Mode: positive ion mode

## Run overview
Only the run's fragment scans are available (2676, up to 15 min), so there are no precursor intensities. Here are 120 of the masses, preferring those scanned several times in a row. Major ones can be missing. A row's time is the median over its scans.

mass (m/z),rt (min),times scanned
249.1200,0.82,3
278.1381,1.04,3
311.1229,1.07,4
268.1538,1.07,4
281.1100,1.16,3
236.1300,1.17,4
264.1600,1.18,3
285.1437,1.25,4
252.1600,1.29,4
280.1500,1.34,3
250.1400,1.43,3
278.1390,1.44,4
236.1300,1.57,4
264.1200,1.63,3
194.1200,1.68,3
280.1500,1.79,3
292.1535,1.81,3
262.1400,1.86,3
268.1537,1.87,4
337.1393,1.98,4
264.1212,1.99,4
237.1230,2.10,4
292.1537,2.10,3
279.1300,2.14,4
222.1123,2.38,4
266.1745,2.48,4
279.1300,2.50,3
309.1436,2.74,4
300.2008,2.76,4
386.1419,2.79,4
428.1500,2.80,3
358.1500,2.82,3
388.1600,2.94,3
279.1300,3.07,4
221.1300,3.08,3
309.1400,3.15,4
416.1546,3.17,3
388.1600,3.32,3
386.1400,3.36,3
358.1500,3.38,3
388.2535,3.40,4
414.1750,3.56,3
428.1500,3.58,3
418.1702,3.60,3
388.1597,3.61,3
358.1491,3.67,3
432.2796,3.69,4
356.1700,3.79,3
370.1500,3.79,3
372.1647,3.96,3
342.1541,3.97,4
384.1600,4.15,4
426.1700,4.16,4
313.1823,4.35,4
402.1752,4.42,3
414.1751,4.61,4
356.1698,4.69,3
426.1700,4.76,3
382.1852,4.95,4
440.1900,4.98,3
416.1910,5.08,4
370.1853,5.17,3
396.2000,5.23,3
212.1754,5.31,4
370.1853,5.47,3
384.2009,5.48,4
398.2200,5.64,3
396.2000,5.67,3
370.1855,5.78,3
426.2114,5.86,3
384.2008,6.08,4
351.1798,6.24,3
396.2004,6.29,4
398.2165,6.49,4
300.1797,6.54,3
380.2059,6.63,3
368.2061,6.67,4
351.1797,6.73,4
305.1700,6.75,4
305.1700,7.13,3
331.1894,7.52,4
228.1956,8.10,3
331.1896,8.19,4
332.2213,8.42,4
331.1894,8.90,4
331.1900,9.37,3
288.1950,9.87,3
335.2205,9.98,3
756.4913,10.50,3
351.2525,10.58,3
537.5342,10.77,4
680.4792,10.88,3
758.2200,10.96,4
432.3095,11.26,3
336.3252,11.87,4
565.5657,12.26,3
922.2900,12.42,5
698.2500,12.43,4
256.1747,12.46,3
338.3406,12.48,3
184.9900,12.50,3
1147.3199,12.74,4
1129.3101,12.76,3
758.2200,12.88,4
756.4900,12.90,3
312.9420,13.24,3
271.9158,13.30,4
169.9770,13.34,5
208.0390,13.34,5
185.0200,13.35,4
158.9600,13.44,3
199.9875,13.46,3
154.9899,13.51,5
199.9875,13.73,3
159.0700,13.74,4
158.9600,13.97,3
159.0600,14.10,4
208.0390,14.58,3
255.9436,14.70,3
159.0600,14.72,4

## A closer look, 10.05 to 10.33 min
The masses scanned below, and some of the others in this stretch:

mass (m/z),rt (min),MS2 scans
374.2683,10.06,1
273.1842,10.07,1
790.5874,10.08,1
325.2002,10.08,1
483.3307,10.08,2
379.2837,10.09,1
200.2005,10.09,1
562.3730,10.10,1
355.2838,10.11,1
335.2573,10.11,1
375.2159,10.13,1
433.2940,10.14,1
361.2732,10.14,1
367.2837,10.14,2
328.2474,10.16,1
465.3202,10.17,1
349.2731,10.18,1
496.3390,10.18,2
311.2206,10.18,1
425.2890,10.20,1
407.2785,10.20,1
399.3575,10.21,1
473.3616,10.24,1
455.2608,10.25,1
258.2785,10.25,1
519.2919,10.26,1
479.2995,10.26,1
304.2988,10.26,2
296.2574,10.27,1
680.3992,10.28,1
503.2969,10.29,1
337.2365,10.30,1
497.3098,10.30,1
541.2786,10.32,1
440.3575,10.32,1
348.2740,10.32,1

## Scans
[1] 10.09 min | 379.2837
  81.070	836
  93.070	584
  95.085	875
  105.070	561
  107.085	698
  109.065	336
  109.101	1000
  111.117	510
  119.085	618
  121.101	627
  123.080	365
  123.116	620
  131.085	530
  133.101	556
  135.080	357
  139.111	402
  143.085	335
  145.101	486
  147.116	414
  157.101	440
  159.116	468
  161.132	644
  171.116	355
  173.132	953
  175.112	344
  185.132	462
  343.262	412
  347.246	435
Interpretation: Mass differences fit 2 H2O to 343.262. [M+H]+ of C23H38O4; a weak lead is Trimoprostil, CCCCC(C)(C)C(O)C=CC1C(C)CC(=O)C1CC=CCCCC(=O)O or something close to it. Estimated probability 0.51.

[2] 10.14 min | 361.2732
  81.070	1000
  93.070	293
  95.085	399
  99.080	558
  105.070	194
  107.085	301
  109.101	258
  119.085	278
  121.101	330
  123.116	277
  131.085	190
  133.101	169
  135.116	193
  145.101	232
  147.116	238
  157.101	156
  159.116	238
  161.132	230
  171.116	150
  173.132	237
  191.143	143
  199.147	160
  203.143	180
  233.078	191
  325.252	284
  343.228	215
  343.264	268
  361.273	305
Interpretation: Appears at about the same time as scan 1, and together they fit one molecule, C23H38O4, as [M+H]+ there and [M+H-H2O]+ here. So this ion is probably C23H37O3+.

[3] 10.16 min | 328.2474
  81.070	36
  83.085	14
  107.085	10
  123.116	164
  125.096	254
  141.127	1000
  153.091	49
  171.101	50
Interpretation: Composition C18H34NO4+; not identified further. Estimated probability 1.00.

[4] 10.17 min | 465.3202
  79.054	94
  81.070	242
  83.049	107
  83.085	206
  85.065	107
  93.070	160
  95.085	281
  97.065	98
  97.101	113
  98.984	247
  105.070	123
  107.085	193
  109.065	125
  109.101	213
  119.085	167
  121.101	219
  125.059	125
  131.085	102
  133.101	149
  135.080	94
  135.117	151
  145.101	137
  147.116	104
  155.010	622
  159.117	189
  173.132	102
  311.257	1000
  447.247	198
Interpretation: Composition C27H45O6+; not identified further. This scan alone may not settle the call. Estimated probability 0.96.

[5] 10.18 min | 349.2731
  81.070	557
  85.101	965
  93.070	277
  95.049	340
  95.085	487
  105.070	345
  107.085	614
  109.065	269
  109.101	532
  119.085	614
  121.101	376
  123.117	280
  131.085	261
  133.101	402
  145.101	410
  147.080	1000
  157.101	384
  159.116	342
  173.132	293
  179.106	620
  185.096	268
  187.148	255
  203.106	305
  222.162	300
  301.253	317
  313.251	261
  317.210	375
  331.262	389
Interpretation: Composition C22H37O3+; not identified further. Estimated probability 1.00.

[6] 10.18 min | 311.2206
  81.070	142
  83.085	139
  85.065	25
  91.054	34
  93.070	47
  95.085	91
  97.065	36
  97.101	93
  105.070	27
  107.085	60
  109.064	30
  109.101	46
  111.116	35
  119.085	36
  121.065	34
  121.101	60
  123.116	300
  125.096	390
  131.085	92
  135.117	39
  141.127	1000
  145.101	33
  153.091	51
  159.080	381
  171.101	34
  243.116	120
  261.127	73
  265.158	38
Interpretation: Tentative composition C18H31O4+. Estimated probability 0.75.

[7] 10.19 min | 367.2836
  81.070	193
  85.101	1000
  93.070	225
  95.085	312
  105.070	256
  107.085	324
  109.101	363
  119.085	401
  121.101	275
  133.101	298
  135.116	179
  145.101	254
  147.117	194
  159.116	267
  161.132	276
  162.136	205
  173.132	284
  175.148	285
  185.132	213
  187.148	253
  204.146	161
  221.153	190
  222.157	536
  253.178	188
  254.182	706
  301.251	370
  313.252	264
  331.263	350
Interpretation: Mass differences fit 2 H2O to 331.263, 3 H2O to 313.252. Tentative composition C22H39O4+. Estimated probability 0.72.

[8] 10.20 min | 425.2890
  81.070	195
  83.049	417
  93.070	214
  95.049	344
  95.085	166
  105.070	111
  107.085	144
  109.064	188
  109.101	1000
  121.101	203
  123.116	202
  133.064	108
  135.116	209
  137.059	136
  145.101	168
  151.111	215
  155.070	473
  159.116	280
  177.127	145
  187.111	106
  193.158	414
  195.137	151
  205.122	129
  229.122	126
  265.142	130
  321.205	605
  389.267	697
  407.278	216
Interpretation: Composition C24H41O6+; not identified further. Estimated probability 1.00.

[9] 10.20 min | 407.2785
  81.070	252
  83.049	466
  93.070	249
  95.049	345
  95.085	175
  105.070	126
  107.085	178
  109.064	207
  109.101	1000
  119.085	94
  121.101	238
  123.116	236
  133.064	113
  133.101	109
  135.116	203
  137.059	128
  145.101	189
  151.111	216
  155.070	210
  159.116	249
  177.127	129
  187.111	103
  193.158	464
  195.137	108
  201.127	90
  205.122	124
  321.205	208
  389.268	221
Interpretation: Composition C24H39O5+; not identified further. Estimated probability 1.00.

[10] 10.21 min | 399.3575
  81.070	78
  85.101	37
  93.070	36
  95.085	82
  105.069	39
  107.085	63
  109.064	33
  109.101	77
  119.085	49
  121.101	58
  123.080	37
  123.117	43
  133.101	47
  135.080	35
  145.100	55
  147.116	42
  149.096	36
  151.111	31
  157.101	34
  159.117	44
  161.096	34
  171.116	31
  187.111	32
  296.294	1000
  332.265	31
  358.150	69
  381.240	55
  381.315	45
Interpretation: Low-mass fragments fit 109.101 C8H13+, 107.085 C8H11+, 95.085 C7H11+, 81.070 C6H9+. Tentative formulas, best first: C23H47N2O3+ 0.67. The first would be C23H46N2O3 as [M+H]+. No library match. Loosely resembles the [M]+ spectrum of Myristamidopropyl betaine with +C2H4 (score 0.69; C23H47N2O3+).

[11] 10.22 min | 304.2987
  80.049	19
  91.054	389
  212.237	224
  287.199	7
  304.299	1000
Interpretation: Composition C21H38N+; not identified further. Estimated probability 1.00.

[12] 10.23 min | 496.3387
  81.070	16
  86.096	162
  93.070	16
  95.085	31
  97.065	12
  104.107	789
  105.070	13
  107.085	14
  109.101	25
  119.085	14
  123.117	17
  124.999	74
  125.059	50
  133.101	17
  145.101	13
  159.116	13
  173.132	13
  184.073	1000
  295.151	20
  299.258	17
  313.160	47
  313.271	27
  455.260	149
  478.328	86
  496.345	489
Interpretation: [M+H]+ of LPC 16:0, C24H50NO7P (rule-based lipid annotation).

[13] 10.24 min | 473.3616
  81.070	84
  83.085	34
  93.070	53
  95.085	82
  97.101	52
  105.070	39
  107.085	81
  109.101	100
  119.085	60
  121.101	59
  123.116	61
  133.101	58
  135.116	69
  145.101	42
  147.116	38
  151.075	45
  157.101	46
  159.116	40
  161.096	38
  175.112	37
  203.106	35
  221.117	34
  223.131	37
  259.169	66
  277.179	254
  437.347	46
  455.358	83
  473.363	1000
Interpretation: Composition C30H49O4+; not identified further. Estimated probability 1.00.

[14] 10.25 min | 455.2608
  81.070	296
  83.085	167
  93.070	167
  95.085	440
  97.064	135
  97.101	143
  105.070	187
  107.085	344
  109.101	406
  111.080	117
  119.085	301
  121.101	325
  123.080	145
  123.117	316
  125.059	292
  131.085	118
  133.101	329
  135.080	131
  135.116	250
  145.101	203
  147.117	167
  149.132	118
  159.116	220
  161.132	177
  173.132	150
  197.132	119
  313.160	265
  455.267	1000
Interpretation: Low-mass fragments fit 123.117 C9H15+, 119.085 C9H11+, 109.101 C8H13+, 107.085 C8H11+, 95.085 C7H11+. Tentative formulas, best first: C28H39O3S+ 0.30; C22H40NaO8+ 0.18. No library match.

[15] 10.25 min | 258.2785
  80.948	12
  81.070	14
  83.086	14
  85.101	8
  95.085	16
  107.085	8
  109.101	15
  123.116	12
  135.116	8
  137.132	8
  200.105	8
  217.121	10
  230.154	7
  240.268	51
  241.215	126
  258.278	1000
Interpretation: Mass differences fit H2O to 240.268. Low-mass fragments fit 85.101 C6H13+. Formula: undetermined. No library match.

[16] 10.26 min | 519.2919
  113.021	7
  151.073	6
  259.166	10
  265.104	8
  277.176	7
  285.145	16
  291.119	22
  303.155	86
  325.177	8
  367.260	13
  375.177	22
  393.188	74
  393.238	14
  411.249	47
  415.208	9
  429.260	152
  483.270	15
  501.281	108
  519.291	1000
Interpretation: Likely formula C27H44O8 ([M+Na]+, ion C27H44NaO8+). Estimated probability 0.98.

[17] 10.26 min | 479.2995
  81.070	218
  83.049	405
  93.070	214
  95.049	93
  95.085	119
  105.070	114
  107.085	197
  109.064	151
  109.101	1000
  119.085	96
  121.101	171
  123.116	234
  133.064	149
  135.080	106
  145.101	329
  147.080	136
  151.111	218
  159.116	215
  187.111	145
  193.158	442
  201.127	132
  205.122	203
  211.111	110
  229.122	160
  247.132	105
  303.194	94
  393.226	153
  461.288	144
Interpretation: Composition C27H43O7+; not identified further. Estimated probability 1.00.

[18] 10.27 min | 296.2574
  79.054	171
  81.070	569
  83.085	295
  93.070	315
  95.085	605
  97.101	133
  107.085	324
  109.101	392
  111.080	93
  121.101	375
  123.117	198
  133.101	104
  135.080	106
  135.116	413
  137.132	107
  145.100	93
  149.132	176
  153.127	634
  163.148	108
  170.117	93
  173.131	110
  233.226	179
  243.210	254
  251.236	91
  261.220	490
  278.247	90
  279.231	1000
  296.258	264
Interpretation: Composition C18H34NO2+; not identified further. Estimated probability 1.00.

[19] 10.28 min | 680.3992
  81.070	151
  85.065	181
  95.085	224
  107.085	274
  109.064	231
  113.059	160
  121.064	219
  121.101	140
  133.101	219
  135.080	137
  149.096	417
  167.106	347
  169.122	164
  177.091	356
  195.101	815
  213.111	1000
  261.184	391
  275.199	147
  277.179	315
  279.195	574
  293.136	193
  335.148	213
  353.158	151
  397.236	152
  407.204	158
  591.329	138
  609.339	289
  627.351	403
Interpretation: Likely formula C36H54O11 ([M+NH4]+, ion C36H58NO11+). Estimated probability 0.96.
Candidates for C36H54O11 [M+NH4]+, with the chance of each:
  CCCCC1(OC(=O)CCC(=O)O)CCC2(CCC(C)C(CC=C(C)C=CC(O)C(C)C=CC(=O)O)O2)OC1CCC(C)=CC(=O)O 29%
  something else 71%

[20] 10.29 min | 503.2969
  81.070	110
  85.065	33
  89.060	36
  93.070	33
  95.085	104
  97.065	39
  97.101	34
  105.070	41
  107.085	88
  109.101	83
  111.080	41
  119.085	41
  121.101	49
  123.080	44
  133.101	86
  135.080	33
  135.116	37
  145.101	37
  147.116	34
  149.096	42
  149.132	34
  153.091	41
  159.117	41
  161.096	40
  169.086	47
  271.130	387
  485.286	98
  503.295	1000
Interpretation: Mass differences fit H2O to 485.286. Tentative composition C27H44NaO7+. Estimated probability 0.78.

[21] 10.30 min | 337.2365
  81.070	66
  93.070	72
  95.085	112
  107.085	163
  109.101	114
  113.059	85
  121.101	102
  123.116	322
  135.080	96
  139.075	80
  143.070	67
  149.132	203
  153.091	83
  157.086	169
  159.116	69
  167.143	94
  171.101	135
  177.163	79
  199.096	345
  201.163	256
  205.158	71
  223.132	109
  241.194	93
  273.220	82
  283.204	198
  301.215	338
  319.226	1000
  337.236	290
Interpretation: Composition C20H33O4+; not identified further. Estimated probability 1.00.

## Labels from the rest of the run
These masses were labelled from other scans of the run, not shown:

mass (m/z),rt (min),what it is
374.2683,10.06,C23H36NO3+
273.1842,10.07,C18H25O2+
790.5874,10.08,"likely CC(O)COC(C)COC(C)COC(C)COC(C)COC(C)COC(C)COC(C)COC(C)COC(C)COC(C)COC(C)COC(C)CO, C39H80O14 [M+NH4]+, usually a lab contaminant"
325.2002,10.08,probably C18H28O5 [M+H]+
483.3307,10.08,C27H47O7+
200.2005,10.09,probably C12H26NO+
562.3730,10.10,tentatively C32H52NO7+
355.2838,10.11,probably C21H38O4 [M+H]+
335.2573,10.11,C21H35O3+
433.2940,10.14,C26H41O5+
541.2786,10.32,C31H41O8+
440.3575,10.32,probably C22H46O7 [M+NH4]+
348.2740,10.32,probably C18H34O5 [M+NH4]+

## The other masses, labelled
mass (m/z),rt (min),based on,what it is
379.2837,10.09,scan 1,"tentatively Trimoprostil or an isomer, C23H38O4 [M+H]+"
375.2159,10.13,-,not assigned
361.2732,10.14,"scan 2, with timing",probably [M+H-H2O]+ of the molecule that gives 379.2837 (tentatively Trimoprostil or an isomer)
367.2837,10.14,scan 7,tentatively C22H39O4+
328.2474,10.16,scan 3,C18H34NO4+
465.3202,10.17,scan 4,probably C27H45O6+
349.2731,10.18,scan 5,C22H37O3+
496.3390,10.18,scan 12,"LPC 16:0, C24H50NO7P [M+H]+"
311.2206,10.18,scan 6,tentatively C18H31O4+
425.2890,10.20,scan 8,C24H41O6+
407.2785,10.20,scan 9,C24H39O5+
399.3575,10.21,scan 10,not assigned
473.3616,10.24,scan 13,C30H49O4+
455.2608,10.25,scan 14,not assigned
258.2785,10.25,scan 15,not assigned
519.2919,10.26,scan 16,probably C27H44O8 [M+Na]+
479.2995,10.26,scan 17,C27H43O7+
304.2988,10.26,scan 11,C21H38N+
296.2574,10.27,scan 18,C18H34NO2+
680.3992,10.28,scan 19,probably C36H54O11 [M+NH4]+
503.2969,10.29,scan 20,tentatively C27H44NaO7+
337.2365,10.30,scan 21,C20H33O4+
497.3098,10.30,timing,probably [M+H]+ of the molecule that gives 519.2919 (C27H44O8)

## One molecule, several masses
- At 10.09 min, 2 masses probably come from one molecule, tentatively Trimoprostil or an isomer (C23H38O4): 379.2837 [M+H]+ and 361.2732 [M+H-H2O]+.
- At 10.26 min, 2 masses probably come from one molecule, C27H44O8: 519.2919 [M+Na]+ and 497.3098 [M+H]+.